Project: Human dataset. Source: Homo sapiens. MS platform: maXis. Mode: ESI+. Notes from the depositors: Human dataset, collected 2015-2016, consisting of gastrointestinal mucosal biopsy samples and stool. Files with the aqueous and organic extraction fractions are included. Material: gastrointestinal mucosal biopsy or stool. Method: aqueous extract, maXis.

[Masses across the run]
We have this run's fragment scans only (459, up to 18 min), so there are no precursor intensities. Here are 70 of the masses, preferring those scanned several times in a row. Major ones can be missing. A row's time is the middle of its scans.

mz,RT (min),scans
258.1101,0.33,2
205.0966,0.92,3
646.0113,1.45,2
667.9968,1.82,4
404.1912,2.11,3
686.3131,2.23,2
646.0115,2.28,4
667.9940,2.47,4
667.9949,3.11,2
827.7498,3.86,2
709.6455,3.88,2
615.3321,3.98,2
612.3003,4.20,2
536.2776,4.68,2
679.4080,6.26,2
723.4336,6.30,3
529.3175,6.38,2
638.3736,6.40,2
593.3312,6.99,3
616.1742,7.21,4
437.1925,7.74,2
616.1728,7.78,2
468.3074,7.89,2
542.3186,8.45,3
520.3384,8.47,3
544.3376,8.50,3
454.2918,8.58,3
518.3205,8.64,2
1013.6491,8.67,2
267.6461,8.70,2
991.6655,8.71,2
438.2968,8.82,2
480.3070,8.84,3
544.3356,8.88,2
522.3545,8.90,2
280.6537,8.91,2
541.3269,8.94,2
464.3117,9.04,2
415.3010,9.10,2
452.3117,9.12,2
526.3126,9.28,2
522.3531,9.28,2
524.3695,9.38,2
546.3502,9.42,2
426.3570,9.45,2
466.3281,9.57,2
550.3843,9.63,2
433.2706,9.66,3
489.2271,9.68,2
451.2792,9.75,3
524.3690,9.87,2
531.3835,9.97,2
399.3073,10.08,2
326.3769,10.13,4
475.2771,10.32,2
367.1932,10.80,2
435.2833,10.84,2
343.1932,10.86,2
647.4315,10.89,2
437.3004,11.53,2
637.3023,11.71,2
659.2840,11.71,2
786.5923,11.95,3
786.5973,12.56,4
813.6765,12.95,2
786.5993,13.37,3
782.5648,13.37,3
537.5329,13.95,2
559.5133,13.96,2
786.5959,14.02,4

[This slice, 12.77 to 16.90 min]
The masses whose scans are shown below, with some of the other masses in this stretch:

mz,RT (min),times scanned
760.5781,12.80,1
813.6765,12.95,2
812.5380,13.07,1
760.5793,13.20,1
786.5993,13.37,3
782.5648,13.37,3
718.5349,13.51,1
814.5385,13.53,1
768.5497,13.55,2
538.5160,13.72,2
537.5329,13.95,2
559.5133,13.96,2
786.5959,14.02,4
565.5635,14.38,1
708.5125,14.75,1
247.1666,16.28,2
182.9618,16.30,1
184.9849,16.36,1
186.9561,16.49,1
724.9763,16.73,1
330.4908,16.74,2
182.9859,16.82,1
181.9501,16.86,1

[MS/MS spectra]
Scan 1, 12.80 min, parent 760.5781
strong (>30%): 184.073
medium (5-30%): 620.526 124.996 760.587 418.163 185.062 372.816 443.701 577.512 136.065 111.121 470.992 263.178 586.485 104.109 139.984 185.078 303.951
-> Peaks explained: 620.526 C38H70NO5+, 184.073 C5H15NO4P+. C42H83NO8P+; most likely C42H82NO8P as [M+H]+. No structure assigned. Likely class: Glycerophospholipids.

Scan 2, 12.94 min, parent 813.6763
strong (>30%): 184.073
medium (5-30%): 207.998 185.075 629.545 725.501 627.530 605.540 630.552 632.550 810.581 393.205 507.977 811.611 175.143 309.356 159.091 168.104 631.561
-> Likely the lipid SM 42:2;O2 (C47H93N2O6P, [M+H]+). This scan alone may not settle the call.

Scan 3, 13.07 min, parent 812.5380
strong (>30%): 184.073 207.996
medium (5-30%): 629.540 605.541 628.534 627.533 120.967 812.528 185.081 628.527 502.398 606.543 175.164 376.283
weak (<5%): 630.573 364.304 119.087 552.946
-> Assigned ions: 627.533 C41H71O4+, 185.081 C9H13O4+, 184.073 C5H15NO4P+, 120.967 C2H2O4P+. Likely the lipid PS 38:4 (C44H78NO10P, [M+H]+).

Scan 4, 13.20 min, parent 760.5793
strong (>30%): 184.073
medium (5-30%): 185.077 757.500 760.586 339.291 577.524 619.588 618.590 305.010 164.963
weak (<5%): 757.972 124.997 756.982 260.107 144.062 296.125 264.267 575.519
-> Fragments: 264.267 C18H34N+, 184.073 C5H15NO4P+. [M+H]+ of PC 34:1, C42H82NO8P.

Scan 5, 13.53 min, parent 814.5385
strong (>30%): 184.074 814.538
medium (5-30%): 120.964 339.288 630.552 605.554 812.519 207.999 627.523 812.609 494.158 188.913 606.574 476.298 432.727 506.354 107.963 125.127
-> Ion formula probably C45H78NNaO8P+. This ion alone may not settle the call.

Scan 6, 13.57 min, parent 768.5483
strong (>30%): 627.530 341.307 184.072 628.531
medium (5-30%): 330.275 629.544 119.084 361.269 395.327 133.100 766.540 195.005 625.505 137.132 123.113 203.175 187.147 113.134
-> Ion formula C43H79NO8P+; adduct and structure open. Likely class: Glycerophospholipids.

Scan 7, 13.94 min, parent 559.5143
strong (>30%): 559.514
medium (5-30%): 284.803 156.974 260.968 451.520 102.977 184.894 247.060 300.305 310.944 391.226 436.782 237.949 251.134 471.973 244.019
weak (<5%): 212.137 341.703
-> Ion formula C34H68N2NaO2+; adduct and structure open. This ion alone may not settle the call.

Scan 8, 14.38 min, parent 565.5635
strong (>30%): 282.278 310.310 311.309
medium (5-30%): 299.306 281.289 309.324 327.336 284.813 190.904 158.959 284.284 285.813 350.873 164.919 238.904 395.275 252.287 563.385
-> Peaks explained: 310.310 C20H40NO+, 282.278 C18H36NO+. Ion formula probably C36H73N2O2+.
Possible structures for C36H72N2O2 [M+H]+ (probability): N-[2-(hexadecanoylamino)ethyl]octadecanamide, CCCCCCCCCCCCCCCCCC(=O)NCCNC(=O)CCCCCCCCCCCCCCC 0.39; N-[4-(hexadecanoylamino)butyl]hexadecanamide, CCCCCCCCCCCCCCCC(=O)NCCCCNC(=O)CCCCCCCCCCCCCCC 0.06; none of these 0.55

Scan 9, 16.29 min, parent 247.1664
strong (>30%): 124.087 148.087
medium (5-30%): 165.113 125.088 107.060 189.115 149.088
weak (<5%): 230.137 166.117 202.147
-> Fragment formulas: 165.113 C8H13N4+, 148.087 C8H10N3+, 124.087 C6H10N3+, 107.060 C6H7N2+. Ion formula probably C12H19N6+.

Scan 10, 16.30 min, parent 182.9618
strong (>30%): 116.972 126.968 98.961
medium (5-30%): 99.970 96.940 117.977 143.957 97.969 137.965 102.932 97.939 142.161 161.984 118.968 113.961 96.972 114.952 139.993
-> Likely inorganic or metal-containing ion.

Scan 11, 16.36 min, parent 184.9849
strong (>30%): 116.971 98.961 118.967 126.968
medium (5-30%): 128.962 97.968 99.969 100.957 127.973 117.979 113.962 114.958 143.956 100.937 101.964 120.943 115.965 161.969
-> Likely inorganic or metal-containing ion.

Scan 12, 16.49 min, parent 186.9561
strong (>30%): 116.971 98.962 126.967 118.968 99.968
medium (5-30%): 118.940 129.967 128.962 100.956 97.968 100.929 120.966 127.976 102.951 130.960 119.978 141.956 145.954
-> Likely inorganic or metal-containing ion.

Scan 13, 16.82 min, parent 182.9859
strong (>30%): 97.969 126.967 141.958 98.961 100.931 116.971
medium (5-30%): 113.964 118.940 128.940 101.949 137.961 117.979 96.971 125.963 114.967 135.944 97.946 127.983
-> Likely inorganic or metal-containing ion. This scan alone may not settle the call.

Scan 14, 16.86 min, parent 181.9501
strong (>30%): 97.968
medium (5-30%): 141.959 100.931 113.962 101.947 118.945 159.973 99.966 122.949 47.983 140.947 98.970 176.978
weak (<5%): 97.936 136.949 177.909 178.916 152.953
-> Likely inorganic or metal-containing ion.

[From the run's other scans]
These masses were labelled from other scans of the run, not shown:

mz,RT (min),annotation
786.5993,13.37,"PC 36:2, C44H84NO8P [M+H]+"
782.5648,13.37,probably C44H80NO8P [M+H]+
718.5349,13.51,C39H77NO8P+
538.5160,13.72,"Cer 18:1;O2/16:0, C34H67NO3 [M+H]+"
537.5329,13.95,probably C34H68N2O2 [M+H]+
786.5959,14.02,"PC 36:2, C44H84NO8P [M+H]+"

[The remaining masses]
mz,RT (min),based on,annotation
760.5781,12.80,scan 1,probably C42H82NO8P [M+H]+
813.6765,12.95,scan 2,"likely SM 42:2;O2, C47H93N2O6P [M+H]+"
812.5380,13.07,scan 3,"likely PS 38:4, C44H78NO10P [M+H]+"
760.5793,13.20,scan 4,"PC 34:1, C42H82NO8P [M+H]+"
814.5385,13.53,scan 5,tentatively C45H78NNaO8P+
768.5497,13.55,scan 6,C43H79NO8P+
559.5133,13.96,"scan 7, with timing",probably [M+Na]+ of the molecule that gives 537.5329 (C34H68N2O2)
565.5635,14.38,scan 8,tentatively C36H73N2O2+
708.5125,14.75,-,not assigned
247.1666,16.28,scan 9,tentatively C12H19N6+
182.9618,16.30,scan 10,probably an inorganic or metal-containing ion
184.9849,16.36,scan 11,probably an inorganic or metal-containing ion
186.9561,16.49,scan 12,probably an inorganic or metal-containing ion
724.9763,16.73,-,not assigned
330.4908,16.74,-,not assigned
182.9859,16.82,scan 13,probably an inorganic or metal-containing ion
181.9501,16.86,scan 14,probably an inorganic or metal-containing ion

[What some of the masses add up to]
- At 13.95 min, 2 masses probably come from one molecule, C34H68N2O2: 537.5329 [M+H]+ and 559.5133 [M+Na]+.